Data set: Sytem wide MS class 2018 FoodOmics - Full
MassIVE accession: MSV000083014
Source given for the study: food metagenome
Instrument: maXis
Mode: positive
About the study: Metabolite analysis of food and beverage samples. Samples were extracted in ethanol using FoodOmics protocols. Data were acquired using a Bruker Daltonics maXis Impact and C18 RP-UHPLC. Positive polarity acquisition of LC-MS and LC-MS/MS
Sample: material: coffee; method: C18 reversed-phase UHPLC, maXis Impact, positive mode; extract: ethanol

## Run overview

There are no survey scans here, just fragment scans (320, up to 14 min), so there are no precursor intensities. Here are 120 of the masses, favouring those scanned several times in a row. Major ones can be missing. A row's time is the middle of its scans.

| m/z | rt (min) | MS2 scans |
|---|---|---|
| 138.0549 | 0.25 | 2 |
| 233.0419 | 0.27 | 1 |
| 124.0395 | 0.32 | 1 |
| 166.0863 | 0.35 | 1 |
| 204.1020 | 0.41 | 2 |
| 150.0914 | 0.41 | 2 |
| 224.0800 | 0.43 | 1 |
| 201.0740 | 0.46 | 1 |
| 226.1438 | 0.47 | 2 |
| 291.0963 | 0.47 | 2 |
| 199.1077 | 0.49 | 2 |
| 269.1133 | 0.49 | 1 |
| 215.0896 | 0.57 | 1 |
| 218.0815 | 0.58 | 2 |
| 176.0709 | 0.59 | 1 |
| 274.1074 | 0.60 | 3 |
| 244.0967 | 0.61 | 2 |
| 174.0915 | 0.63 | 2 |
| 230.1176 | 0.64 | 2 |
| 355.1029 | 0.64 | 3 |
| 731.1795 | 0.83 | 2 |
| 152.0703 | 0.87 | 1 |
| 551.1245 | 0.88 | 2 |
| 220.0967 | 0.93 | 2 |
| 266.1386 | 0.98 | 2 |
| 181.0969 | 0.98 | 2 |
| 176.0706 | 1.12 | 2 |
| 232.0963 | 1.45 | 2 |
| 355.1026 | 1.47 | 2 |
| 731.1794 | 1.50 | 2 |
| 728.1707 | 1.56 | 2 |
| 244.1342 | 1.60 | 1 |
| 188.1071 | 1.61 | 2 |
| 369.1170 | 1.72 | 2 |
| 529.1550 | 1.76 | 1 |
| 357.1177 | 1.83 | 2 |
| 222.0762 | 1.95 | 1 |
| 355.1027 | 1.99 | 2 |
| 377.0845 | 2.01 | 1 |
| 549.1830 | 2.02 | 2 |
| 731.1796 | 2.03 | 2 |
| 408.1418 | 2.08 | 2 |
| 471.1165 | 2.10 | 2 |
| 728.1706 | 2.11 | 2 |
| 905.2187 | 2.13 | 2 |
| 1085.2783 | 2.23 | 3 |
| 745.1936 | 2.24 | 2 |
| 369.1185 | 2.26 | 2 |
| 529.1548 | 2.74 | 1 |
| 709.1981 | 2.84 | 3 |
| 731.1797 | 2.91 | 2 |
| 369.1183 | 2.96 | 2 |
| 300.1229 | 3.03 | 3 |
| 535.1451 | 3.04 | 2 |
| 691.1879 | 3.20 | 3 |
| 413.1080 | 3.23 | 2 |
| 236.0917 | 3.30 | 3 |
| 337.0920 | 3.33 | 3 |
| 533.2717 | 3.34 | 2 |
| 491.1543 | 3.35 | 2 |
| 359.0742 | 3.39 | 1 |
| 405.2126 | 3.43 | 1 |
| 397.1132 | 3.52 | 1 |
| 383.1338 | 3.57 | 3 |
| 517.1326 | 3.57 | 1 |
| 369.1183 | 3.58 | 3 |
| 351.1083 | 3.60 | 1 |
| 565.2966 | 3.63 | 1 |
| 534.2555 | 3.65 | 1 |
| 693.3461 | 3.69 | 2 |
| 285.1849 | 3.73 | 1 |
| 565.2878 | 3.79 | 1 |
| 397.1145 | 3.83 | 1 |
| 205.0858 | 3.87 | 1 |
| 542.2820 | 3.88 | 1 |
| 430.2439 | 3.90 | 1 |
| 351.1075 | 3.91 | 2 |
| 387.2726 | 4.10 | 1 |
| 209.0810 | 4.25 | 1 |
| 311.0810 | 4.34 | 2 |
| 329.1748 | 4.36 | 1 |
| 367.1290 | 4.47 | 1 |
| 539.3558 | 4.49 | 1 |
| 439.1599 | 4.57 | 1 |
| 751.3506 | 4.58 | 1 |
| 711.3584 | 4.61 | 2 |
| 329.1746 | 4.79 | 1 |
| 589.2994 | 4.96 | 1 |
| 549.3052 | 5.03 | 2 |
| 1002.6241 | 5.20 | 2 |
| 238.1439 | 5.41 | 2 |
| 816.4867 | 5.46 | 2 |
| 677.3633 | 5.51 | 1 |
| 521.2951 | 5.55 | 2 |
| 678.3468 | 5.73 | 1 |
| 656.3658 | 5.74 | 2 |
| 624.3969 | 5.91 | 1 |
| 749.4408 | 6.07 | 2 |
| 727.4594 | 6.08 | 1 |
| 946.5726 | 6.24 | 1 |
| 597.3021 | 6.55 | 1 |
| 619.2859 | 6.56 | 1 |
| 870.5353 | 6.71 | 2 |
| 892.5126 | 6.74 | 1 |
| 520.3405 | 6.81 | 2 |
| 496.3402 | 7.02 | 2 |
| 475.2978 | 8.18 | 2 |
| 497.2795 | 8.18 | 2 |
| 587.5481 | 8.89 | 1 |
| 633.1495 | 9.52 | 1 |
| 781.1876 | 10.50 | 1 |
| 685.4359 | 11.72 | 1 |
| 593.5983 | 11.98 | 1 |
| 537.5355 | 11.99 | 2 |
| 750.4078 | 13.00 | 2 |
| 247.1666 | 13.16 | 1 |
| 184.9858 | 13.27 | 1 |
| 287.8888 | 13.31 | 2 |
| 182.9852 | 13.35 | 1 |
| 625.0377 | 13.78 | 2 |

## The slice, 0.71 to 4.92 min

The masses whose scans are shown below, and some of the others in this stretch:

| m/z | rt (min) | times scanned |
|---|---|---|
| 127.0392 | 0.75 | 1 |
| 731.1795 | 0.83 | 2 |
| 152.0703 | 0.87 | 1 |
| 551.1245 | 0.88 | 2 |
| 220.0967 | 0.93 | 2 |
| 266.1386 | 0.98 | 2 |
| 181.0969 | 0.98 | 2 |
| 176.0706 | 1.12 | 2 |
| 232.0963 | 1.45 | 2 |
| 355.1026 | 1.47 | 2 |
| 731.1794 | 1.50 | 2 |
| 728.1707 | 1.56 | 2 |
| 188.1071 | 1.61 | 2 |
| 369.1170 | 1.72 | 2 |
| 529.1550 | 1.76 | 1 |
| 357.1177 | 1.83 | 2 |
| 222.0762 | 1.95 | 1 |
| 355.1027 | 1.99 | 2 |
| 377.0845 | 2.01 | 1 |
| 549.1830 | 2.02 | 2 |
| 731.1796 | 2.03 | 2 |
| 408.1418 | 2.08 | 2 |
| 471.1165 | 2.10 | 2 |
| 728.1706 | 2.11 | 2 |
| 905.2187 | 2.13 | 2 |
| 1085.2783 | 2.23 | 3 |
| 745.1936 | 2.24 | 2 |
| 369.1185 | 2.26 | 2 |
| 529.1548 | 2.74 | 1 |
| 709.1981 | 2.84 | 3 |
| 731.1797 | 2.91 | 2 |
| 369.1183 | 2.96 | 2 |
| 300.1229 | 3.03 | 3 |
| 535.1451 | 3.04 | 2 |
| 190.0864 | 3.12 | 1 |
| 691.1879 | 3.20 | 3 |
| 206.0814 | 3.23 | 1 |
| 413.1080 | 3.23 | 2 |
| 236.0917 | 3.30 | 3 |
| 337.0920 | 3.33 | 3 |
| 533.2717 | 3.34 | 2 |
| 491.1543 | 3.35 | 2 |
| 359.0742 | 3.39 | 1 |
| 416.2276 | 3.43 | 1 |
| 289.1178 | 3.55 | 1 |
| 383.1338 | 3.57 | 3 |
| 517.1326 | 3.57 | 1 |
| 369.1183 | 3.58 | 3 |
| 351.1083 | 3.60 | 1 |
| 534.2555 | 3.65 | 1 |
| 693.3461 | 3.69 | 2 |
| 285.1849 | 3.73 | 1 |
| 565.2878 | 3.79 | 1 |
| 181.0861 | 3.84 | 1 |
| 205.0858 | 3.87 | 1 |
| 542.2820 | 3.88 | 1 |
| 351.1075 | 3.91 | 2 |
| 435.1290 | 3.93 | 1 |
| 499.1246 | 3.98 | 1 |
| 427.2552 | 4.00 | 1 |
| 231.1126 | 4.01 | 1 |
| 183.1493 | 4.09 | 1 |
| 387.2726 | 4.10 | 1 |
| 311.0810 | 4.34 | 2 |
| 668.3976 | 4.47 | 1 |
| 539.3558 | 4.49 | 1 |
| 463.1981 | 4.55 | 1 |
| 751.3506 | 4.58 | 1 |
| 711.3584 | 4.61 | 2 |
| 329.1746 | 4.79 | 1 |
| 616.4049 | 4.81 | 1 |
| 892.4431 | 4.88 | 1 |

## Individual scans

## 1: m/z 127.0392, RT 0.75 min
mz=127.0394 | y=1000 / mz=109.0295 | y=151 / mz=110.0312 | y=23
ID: Ion formula probably C6H7O3+. A better scan would help confirm this.

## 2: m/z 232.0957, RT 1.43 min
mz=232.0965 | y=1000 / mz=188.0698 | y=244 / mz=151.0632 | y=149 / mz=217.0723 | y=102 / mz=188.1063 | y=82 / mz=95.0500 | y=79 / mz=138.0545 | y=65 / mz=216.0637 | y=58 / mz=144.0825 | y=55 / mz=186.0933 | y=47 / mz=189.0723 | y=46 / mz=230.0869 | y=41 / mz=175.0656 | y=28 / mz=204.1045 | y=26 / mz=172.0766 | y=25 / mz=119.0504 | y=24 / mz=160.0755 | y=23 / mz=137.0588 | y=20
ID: Ion C13H14NO3+, likely [M+H]+ of C13H13NO3; structure open. A better scan would help confirm this.
Peak formulas, by exact mass: 95.0500: C6H7O+; 137.0588: C8H9O2+ loss of C5H5NO; 138.0545: C7H8NO2+ loss of C6H6O; 151.0632: C8H9NO2+•; 160.0755: C10H10NO+ loss of C3H4O2; 172.0766: C11H10NO+ loss of C2H4O2; 188.0698: C11H10NO2+ loss of C2H4O; 188.1063: C12H14NO+ loss of CO2; 232.0965: C13H14NO3+ (precursor)

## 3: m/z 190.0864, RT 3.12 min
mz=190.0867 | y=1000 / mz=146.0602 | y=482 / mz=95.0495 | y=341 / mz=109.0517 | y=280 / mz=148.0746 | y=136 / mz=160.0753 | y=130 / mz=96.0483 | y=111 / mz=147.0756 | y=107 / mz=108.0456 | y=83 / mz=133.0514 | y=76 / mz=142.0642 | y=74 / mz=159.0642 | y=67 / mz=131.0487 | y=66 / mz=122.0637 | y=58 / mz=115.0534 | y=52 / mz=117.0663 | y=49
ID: Ion formula C11H12NO2+; adduct and structure open. A better scan would help confirm this.
Peak formulas, by exact mass: 95.0495: C6H7O+ loss of C5H5NO; 109.0517: C6H7NO+•; 115.0534: C9H7+ loss of C2H5NO2; 131.0487: C9H7O+ loss of C2H5NO; 133.0514: C8H7NO+•; 142.0642: C10H8N+ loss of CH4O2; 146.0602: C9H8NO+ loss of C2H4O; 160.0753: C10H10NO+ loss of CH2O; 190.0867: C11H12NO2+ (precursor)

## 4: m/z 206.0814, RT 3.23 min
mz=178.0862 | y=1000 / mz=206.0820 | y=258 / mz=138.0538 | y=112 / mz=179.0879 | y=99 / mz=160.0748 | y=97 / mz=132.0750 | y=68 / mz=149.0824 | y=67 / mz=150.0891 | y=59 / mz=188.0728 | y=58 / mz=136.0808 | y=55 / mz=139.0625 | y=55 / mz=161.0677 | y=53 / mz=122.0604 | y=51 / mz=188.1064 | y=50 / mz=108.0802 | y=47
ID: Ion formula probably C11H12NO3+. This spectrum alone may not be enough to confirm it.
Peak formulas, by exact mass: 108.0802: C7H10N+ loss of C4H2O3; 122.0604: C7H8NO+ loss of C4H4O2; 160.0748: C10H10NO+ loss of CH2O2; 178.0862: C10H12NO2+ loss of CO; 206.0820: C11H12NO3+ (precursor)

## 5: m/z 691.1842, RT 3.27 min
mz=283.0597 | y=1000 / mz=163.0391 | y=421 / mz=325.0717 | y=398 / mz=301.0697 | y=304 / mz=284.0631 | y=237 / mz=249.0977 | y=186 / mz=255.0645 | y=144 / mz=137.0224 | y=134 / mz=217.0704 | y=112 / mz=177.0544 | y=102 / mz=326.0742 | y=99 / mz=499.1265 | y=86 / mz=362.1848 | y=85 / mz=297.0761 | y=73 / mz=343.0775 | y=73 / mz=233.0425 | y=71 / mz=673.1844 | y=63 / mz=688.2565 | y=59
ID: Ion formula probably C32H35O17+.
Peak formulas, by exact mass: 137.0224: C7H5O3+; 163.0391: C9H7O3+; 177.0544: C10H9O3+; 217.0704: C9H13O6+; 249.0977: C10H17O7+; 255.0645: C15H11O4+; 283.0597: C16H11O5+; 297.0761: C17H13O5+; 301.0697: C16H13O6+; 325.0717: C18H13O6+

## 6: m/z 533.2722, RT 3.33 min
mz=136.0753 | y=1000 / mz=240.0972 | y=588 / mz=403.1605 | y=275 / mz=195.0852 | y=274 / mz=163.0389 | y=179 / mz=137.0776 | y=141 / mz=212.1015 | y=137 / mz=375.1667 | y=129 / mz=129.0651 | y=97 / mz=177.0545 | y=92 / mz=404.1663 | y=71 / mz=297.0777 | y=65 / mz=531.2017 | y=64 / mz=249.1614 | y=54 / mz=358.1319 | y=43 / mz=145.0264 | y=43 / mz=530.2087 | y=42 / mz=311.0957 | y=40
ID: Ion formula probably C25H37N6O7+.
Peak formulas, by exact mass: 129.0651: C5H9N2O2+; 136.0753: C8H10NO+; 163.0389: C9H7O3+; 177.0545: C10H9O3+; 212.1015: C7H12N6O2+•; 240.0972: C10H14N3O4+; 375.1667: C18H23N4O5+; 403.1605: C19H23N4O6+

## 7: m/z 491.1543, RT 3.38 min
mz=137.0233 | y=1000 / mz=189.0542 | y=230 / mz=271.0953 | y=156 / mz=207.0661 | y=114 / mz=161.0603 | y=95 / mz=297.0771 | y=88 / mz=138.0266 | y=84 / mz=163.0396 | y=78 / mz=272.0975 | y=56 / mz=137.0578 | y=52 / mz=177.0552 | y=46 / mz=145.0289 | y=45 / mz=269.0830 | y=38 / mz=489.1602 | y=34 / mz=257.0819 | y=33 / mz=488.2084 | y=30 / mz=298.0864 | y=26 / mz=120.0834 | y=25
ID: Ion formula probably C24H27O11+.
Peak formulas, by exact mass: 137.0233: C7H5O3+; 145.0289: C9H5O2+; 161.0603: C10H9O2+; 163.0396: C9H7O3+; 177.0552: C10H9O3+; 189.0542: C11H9O3+; 207.0661: C11H11O4+; 297.0771: C17H13O5+

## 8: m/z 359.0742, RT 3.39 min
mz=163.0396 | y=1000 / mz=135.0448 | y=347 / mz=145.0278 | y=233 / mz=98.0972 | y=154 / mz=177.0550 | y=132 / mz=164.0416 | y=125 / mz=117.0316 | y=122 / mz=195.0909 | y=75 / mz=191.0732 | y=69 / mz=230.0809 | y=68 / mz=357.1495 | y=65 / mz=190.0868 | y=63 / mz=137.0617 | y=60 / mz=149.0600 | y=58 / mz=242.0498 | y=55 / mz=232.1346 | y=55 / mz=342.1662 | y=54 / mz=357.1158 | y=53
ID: Tentatively Dattelic acid, O=C(C=Cc1ccc(O)c(O)c1)OC1CC(C(=O)O)=CC(O)C1O or a related isomer (C16H16O8, [M+Na]+). Class: Cinnamic acids and derivatives. A better scan would help confirm this.
Peak formulas, by exact mass: 117.0316: C6H6NaO+; 135.0448: C8H7O2+; 145.0278: C9H5O2+; 149.0600: C9H9O2+; 163.0396: C9H7O3+; 177.0550: C10H9O3+
Chance of each structure for C16H16O8 [M+Na]+: 0.19 Dattelic acid, O=C(C=Cc1ccc(O)c(O)c1)OC1CC(C(=O)O)=CC(O)C1O; 0.07 3-Caffeoylquinic acid lactone, O=C(C=Cc1ccc(O)c(O)c1)OC1CC2(O)CC(OC2=O)C1O; 0.06 O=C(C=Cc1ccc(O)c(O)c1)OC(=O)C1=CC(O)C(O)C(O)C1; 0.06 O=C(C=Cc1ccc(O)c(O)c1)OC12CC(O)C(O)C(C1)OC2=O; 0.05 4-o-caffeoylshikimic acid, O=C(C=Cc1ccc(O)c(O)c1)OC1C(O)C=C(C(=O)O)CC1O; 0.57 other

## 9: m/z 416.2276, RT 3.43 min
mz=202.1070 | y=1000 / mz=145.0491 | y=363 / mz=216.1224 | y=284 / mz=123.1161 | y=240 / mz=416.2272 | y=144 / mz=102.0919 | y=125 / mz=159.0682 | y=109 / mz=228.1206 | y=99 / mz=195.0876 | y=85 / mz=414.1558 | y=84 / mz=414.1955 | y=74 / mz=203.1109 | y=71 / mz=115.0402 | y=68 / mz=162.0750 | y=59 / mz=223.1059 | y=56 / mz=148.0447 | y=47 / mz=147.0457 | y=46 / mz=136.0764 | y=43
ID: Ion C20H34NO8+, likely [M+H]+ of C20H33NO8; structure open. A better scan would help confirm this.
Peak formulas, by exact mass: 102.0919: C5H12NO+; 123.1161: C9H15+; 136.0764: C8H10NO+; 145.0491: C6H9O4+; 159.0682: C10H9NO+•; 202.1070: C9H16NO4+; 216.1224: C10H18NO4+; 416.2272: C20H34NO8+ (precursor)

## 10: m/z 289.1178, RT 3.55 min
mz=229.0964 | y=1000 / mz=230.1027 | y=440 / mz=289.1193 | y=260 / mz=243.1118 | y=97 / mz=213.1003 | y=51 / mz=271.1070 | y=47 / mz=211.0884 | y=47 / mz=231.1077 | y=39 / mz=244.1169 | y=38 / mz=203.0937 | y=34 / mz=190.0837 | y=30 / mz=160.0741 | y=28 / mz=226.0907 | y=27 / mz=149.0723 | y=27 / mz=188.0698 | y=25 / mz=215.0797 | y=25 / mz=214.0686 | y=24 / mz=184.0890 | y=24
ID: Ion C15H17N2O4+, likely [M+H]+ of C15H16N2O4; structure open.
Peak formulas, by exact mass: 229.0964: C13H13N2O2+ loss of C2H4O2; 243.1118: C14H15N2O2+ loss of CH2O2; 271.1070: C15H15N2O3+ loss of H2O; 289.1193: C15H17N2O4+ (precursor)

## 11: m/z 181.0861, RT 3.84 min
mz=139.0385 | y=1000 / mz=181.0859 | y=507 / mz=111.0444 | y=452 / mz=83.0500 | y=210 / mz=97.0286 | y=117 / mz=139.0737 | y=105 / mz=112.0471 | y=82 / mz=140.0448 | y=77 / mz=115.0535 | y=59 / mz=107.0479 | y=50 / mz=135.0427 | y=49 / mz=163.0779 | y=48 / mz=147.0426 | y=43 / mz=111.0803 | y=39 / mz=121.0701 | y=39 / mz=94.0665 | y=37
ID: Ion formula probably C10H13O3+. This spectrum alone may not be enough to confirm it.
Peak formulas, by exact mass: 83.0500: C5H7O+ loss of C5H6O2; 97.0286: C5H5O2+ loss of C5H8O; 111.0444: C6H7O2+ loss of C4H6O; 115.0535: C9H7+; 139.0385: C7H7O3+ loss of C3H6; 181.0859: C10H13O3+ (precursor)

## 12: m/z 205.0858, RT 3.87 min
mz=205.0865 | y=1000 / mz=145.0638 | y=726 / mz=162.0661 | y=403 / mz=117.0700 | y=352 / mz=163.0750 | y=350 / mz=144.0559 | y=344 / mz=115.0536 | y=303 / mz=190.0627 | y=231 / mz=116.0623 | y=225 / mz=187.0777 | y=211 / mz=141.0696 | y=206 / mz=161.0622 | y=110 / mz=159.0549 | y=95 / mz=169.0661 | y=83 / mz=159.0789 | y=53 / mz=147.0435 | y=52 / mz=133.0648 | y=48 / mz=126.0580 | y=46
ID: Ion formula probably C12H13O3+. This spectrum alone may not be enough to confirm it.

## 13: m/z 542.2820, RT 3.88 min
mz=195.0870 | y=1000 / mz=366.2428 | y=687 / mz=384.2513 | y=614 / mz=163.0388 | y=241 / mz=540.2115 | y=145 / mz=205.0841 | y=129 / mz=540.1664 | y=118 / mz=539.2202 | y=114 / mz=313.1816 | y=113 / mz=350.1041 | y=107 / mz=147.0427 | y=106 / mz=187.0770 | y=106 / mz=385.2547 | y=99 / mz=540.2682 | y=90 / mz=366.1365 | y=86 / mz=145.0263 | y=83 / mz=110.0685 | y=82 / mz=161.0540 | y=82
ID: Ion C24H40N5O9+, likely [M+H]+ of C24H39N5O9; structure open. A better scan would help confirm this.
Peak formulas, by exact mass: 147.0427: C7H5N3O+•; 163.0388: C9H7O3+; 205.0841: C10H11N3O2+•; 366.2428: C22H30N4O+•

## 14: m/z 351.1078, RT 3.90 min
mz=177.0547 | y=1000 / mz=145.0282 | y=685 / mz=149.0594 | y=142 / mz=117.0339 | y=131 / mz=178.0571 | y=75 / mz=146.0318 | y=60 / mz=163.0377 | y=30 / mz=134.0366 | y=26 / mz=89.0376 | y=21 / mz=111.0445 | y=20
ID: Ion formula C17H19O8+; adduct and structure open. Class: Cinnamic acids and derivatives.
Peak formulas, by exact mass: 117.0339: C8H5O+; 145.0282: C9H5O2+; 149.0594: C9H9O2+; 177.0547: C10H9O3+

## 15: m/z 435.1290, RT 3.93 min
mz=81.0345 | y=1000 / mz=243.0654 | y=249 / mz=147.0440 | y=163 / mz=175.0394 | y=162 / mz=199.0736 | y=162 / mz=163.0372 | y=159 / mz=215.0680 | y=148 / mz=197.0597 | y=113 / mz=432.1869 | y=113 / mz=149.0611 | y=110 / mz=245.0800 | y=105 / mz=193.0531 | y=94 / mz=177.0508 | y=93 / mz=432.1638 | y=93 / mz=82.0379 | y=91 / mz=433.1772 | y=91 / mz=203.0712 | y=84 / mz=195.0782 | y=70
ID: Ion formula probably C21H23O10+. A better scan would help confirm this.
Peak formulas, by exact mass: 81.0345: C5H5O+; 147.0440: C9H7O2+; 175.0394: C10H7O3+; 197.0597: C13H9O2+; 203.0712: C12H11O3+; 243.0654: C14H11O4+; 245.0800: C14H13O4+

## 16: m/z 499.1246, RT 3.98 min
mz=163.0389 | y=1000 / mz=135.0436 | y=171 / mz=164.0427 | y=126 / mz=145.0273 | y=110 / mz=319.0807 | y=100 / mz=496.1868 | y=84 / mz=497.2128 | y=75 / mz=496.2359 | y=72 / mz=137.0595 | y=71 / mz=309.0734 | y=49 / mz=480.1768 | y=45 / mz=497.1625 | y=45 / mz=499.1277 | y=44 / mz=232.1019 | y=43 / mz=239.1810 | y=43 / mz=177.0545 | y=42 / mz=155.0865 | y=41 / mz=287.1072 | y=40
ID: Likely Isochlorogenic acid A, O=C(C=Cc1ccc(O)c(O)c1)OC1CC(O)(C(=O)O)CC(OC(=O)C=Cc2ccc(O)c(O)c2)C1O or a close isomer (C25H24O12, [M+H-H2O]+). A better scan would help confirm this.
Peak formulas, by exact mass: 135.0436: C8H7O2+; 137.0595: C8H9O2+; 155.0865: C12H11+; 163.0389: C9H7O3+; 177.0545: C10H9O3+; 319.0807: C16H15O7+; 499.1277: C25H23O11+ (precursor)
Chance of each structure: 0.23 Isochlorogenic acid A, O=C(C=Cc1ccc(O)c(O)c1)OC1CC(O)(C(=O)O)CC(OC(=O)C=Cc2ccc(O)c(O)c2)C1O as [M+H-H2O]+; 0.14 Cynarin, O=C(C=Cc1ccc(O)c(O)c1)OC1CC(OC(=O)C=Cc2ccc(O)c(O)c2)(C(=O)O)CC(O)C1O as [M+H-H2O]+; 0.11 3,4-di-O-caffeoylquinic acid, O=C(C=Cc1ccc(O)c(O)c1)OC1CC(O)(C(=O)O)CC(O)C1OC(=O)C=Cc1ccc(O)c(O)c1 as [M+H-H2O]+; 0.09 3,4-Dicaffeoyl-1,5-quinolactone, O=C(C=Cc1ccc(O)c(O)c1)OC1CC2(O)CC(OC2=O)C1OC(=O)C=Cc1ccc(O)c(O)c1 as [M+H]+; 0.05 1,4-Dicaffeoylquinic acid, O=C(C=Cc1ccc(O)c(O)c1)OC1C(O)CC(OC(=O)C=Cc2ccc(O)c(O)c2)(C(=O)O)CC1O as [M+H-H2O]+; 0.38 other

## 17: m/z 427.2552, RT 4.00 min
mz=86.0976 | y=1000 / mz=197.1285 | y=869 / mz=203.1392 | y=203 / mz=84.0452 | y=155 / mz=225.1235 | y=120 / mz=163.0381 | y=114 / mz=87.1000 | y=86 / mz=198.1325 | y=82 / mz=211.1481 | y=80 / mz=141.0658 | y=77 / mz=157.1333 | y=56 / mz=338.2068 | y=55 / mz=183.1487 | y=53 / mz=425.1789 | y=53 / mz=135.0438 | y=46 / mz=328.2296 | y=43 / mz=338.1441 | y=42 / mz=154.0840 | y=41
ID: Ion C20H35N4O6+, likely [M+H]+ of C20H34N4O6; structure open.
Peak formulas, by exact mass: 84.0452: C4H6NO+; 135.0438: C8H7O2+; 141.0658: C6H9N2O2+; 157.1333: C8H17N2O+; 163.0381: C9H7O3+; 183.1487: C10H19N2O+; 197.1285: C10H17N2O2+; 203.1392: C9H19N2O3+; 211.1481: C16H19+; 225.1235: C11H17N2O3+; 338.2068: C17H28N3O4+ loss of C3H7NO2
Chance of each structure for C20H34N4O6 [M+H]+: 0.07 CC(C)CC(NC(=O)C(CC(C)C)NC(=O)C1CCC(=O)N1)C(=O)NC(C)C(=O)O (in silico); 0.05 CCC(C)C(NC(=O)C1CCC(=O)N1)C(=O)NC(C(=O)NC(C)C(=O)O)C(C)CC (in silico); 0.03 CCC(C)C(NC(=O)C1CCC(=O)N1)C(=O)NC(CC(C)C)C(=O)NC(C)C(=O)O (in silico); 0.85 other

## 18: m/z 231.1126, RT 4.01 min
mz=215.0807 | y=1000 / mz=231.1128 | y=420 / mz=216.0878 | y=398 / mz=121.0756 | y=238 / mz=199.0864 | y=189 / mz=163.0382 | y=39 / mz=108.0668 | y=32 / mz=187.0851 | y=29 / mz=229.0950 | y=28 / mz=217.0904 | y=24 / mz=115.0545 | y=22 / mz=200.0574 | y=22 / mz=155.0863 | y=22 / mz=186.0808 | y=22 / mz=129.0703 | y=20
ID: Ion C13H15N2O2+, likely [M+H]+ of C13H14N2O2; structure open.
Peak formulas, by exact mass: 121.0756: C7H9N2+; 199.0864: C12H11N2O+ loss of CH4O; 215.0807: C12H11N2O2+ loss of CH4; 231.1128: C13H15N2O2+ (precursor)
Chance of each structure for C13H14N2O2 [M+H]+: 0.08 2-methoxy-4-[(E)-2-(5-methyl-1H-pyrazol-3-yl)ethenyl]phenol, COc1cc(C=Cc2cc(C)[nH]n2)ccc1O; 0.05 3-methoxy-4-[(E)-2-(5-methyl-1H-pyrazol-3-yl)ethenyl]phenol, COc1cc(O)ccc1C=Cc1cc(C)[nH]n1; 0.04 2-methoxy-5-[2-(5-methyl-1H-pyrazol-3-yl)ethenyl]phenol, COc1ccc(C=Cc2cc(C)[nH]n2)cc1O; 0.83 other

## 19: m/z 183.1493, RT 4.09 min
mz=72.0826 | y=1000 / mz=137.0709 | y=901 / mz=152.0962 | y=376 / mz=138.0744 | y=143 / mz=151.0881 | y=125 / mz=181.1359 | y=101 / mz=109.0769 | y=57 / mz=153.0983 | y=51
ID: Ion formula C10H19N2O+; adduct and structure open. A better scan would help confirm this. Much of the strong signal is not assigned to this ion.

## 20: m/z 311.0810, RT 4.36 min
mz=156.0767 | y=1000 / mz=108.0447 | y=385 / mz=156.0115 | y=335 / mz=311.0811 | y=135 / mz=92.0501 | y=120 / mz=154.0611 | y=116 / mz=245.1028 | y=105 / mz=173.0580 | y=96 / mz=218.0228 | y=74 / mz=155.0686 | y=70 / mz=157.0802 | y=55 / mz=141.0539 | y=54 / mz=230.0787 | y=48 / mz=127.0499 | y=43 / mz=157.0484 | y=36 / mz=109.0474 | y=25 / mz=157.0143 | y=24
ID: Likely Sulfadimethoxine, COc1cc(NS(=O)(=O)c2ccc(N)cc2)nc(OC)n1 (C12H14N4O4S, [M+H]+). Class: Benzene and substituted derivatives.
Peak formulas, by exact mass: 92.0501: C6H6N+; 108.0447: C6H6NO+; 127.0499: C5H7N2O2+; 141.0539: C7H9O3+; 154.0611: C6H8N3O2+; 156.0115: C6H6NO2S+; 156.0767: C6H10N3O2+; 218.0228: C6H8N3O4S+ loss of C6H7N; 245.1028: C12H13N4O2+ loss of H2O2S; 311.0811: C12H15N4O4S+ (precursor)
Chance of each structure for C12H14N4O4S [M+H]+: 0.79 Sulfadimethoxine, COc1cc(NS(=O)(=O)c2ccc(N)cc2)nc(OC)n1; 0.09 sulphamoprine, COc1cc(OC)nc(NS(=O)(=O)c2ccc(N)cc2)n1; 0.05 Sulfadoxine, COc1ncnc(NS(=O)(=O)c2ccc(N)cc2)c1OC; 0.07 other

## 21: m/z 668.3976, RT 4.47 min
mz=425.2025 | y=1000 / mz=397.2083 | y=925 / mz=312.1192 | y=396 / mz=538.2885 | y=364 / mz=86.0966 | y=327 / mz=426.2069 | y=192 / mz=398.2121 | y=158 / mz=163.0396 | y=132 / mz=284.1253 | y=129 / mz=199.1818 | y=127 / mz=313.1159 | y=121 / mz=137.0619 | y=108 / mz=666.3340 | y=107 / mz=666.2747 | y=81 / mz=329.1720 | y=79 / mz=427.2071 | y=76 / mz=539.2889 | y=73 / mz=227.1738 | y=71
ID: Fragments with one fitting formula: 86.0966 C5H12N+. No formula scored well. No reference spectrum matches.

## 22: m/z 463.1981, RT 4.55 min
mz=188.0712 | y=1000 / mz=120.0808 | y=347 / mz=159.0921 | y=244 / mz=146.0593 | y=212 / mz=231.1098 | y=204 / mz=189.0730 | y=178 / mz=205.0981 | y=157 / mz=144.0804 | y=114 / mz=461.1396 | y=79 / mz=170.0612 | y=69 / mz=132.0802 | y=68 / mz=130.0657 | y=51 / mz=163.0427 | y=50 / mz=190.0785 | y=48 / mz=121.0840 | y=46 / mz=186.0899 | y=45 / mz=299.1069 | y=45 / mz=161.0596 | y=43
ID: Ion C25H27N4O5+, likely [M+H]+ of C25H26N4O5; structure open. Class: Carboxylic acids and derivatives.
Peak formulas, by exact mass: 120.0808: C8H10N+; 130.0657: C9H8N+; 132.0802: C9H10N+; 144.0804: C10H10N+; 146.0593: C9H8NO+; 159.0921: C10H11N2+; 161.0596: C10H9O2+; 188.0712: C11H10NO2+; 205.0981: C11H13N2O2+; 299.1069: C21H15O2+
Chance of each structure for C25H26N4O5 [M+H]+: 0.18 O=C1CCC(C(=O)NC(Cc2ccccc2)C(=O)NC(Cc2c[nH]c3ccccc23)C(=O)O)N1 (in silico); 0.10 O=C(CCC1NC(=O)C(Cc2ccccc2)NC1=O)NC(Cc1c[nH]c2ccccc12)C(=O)O; 0.72 other

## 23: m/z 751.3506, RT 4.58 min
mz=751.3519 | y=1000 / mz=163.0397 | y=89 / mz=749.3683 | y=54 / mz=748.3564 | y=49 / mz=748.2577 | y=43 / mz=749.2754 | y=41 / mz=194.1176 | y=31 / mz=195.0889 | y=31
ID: Ion formula probably C36H56NaO15+. A better scan would help confirm this.

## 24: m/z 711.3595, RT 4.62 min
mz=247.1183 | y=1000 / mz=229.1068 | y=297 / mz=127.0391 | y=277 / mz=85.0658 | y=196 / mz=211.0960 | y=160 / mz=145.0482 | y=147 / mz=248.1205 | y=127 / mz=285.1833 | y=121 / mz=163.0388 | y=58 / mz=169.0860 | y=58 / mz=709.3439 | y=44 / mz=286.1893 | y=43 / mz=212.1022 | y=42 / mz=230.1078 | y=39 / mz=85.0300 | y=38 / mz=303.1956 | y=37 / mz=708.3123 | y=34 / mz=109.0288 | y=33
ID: Ion formula probably C36H55O14+.
Peak formulas, by exact mass: 85.0658: C5H9O+; 127.0391: C6H7O3+; 163.0388: C9H7O3+; 169.0860: C9H13O3+; 211.0960: C11H15O4+; 229.1068: C11H17O5+; 247.1183: C11H19O6+

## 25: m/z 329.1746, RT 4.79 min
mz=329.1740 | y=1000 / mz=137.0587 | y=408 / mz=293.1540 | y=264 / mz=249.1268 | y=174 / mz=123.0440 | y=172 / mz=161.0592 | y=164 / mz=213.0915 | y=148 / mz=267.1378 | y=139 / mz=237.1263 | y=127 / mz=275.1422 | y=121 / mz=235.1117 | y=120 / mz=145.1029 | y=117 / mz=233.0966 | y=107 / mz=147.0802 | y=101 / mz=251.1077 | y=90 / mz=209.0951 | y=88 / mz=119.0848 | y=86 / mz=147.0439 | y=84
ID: Ion C20H25O4+, likely [M+H]+ of C20H24O4; structure open.
Peak formulas, by exact mass: 119.0848: C9H11+; 123.0440: C7H7O2+; 147.0439: C9H7O2+; 147.0802: C10H11O+; 161.0592: C10H9O2+; 213.0915: C14H13O2+; 233.0966: C17H13O+; 235.1117: C17H15O+; 249.1268: C18H17O+; 251.1077: C17H15O2+; 267.1378: C18H19O2+ loss of C2H6O2; 275.1422: C20H19O+ loss of 3 H2O; 293.1540: C20H21O2+ loss of 2 H2O; 329.1740: C20H25O4+ (precursor)

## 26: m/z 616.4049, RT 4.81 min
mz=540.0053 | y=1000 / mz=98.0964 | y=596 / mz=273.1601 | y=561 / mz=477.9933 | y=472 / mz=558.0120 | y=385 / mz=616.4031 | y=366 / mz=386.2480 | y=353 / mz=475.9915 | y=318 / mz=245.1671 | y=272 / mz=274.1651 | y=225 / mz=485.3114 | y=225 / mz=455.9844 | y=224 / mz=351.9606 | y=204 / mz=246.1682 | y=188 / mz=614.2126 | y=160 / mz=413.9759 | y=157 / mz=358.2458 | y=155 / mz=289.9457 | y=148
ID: Fragments with one fitting formula: 98.0964 C6H12N+. No formula scored well. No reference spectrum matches.

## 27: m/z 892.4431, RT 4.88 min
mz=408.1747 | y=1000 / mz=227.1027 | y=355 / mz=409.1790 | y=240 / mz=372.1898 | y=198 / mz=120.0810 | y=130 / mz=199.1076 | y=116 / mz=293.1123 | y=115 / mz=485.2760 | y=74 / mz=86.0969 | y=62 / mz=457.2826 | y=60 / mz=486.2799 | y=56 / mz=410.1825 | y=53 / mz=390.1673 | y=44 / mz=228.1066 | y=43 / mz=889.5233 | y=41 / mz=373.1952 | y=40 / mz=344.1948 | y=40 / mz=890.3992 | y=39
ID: Ion C45H62N7O12+, likely [M+H]+ of C45H61N7O12; structure open.
Peak formulas, by exact mass: 86.0969: C5H12N+; 120.0810: C8H10N+; 199.1076: C9H15N2O3+; 227.1027: C10H15N2O4+; 293.1123: C14H17N2O5+; 408.1747: C31H22N+

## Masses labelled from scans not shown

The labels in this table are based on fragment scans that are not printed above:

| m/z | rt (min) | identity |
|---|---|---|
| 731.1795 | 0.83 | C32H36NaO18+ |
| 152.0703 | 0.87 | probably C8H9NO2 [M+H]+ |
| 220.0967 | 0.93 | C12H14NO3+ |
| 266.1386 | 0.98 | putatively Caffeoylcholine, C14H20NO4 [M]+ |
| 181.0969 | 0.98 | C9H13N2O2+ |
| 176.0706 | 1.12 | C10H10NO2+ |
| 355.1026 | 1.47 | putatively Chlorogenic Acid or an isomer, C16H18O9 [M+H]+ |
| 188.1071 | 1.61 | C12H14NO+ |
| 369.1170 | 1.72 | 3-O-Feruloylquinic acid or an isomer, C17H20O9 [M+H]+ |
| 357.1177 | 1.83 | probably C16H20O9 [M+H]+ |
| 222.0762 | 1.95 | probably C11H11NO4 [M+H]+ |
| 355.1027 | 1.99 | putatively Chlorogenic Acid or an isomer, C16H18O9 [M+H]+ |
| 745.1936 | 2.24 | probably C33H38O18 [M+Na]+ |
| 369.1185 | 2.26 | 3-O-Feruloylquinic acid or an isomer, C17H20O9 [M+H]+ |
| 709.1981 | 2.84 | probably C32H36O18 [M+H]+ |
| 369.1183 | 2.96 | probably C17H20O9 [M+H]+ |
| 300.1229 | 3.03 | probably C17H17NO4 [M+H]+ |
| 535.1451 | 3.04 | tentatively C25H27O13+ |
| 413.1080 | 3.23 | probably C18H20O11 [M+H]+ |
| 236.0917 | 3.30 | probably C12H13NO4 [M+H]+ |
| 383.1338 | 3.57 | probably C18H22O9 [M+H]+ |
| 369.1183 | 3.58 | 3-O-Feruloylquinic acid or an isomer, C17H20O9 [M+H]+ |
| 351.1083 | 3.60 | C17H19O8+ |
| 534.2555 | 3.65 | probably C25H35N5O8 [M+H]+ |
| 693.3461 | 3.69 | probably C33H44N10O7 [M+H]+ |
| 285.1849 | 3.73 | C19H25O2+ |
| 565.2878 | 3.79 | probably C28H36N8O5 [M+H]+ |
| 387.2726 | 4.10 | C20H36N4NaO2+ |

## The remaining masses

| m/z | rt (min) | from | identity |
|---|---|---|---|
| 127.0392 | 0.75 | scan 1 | tentatively C6H7O3+ |
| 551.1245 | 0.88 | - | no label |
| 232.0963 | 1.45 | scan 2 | probably C13H13NO3 [M+H]+ |
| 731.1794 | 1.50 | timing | probably [2M+Na]+ of the molecule that gives 355.1026 (putatively Chlorogenic Acid or an isomer) |
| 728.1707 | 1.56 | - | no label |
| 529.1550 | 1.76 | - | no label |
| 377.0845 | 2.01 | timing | probably [M+Na]+ of the molecule that gives 355.1027 (putatively Chlorogenic Acid or an isomer) |
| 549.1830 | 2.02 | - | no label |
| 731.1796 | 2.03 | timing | probably [2M+Na]+ of the molecule that gives 355.1027 (putatively Chlorogenic Acid or an isomer) |
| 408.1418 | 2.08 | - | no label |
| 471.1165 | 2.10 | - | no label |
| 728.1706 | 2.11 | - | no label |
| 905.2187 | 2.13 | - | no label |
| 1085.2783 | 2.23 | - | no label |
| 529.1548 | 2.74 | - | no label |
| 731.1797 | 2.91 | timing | probably [M+Na]+ of the molecule that gives 709.1981 (C32H36O18) |
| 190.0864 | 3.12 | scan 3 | probably C11H12NO2+ |
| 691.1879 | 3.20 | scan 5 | tentatively C32H35O17+ |
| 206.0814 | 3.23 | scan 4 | tentatively C11H12NO3+ |
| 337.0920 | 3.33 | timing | probably [M+H]+ of the molecule that gives 359.0742 (tentatively Dattelic acid or an isomer) |
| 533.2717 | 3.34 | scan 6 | tentatively C25H37N6O7+ |
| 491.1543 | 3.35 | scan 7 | tentatively C24H27O11+ |
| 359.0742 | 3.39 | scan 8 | tentatively Dattelic acid or an isomer, C16H16O8 [M+Na]+ |
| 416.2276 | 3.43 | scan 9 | probably C20H33NO8 [M+H]+ |
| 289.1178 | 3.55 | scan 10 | probably C15H16N2O4 [M+H]+ |
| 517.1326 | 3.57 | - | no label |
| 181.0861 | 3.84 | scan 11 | tentatively C10H13O3+ |
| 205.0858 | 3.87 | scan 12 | tentatively C12H13O3+ |
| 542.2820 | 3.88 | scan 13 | probably C24H39N5O9 [M+H]+ |
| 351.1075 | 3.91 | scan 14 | C17H19O8+ |
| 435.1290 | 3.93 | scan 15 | tentatively C21H23O10+ |
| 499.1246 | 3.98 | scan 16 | likely Isochlorogenic acid A or an isomer, C25H24O12 [M+H-H2O]+ |
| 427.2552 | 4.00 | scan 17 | probably C20H34N4O6 [M+H]+ |
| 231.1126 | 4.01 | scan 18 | probably C13H14N2O2 [M+H]+ |
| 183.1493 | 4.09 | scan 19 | probably C10H19N2O+ (the spectrum may be mixed) |
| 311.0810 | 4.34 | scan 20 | likely Sulfadimethoxine, C12H14N4O4S [M+H]+, often an added standard |
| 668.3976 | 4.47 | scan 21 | no label |
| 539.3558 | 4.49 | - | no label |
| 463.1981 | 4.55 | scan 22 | probably C25H26N4O5 [M+H]+ |
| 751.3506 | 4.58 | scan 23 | tentatively C36H56NaO15+ |
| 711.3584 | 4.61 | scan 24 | tentatively C36H55O14+ |
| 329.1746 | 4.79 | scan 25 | probably C20H24O4 [M+H]+ |
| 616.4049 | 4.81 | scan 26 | no label |
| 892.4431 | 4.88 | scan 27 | probably C45H61N7O12 [M+H]+ |

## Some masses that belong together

- At 1.47 min, 2 masses probably come from one molecule, putatively Chlorogenic Acid or an isomer (C16H18O9): 355.1026 [M+H]+ and 731.1794 [2M+Na]+.
- At 1.99 min, 3 masses probably come from one molecule, putatively Chlorogenic Acid or an isomer (C16H18O9): 355.1027 [M+H]+, 377.0845 [M+Na]+ and 731.1796 [2M+Na]+.
- At 2.84 min, 2 masses probably come from one molecule, C32H36O18: 709.1981 [M+H]+ and 731.1797 [M+Na]+.
- At 3.39 min, 2 masses probably come from one molecule, tentatively Dattelic acid or an isomer (C16H16O8): 359.0742 [M+Na]+ and 337.0920 [M+H]+.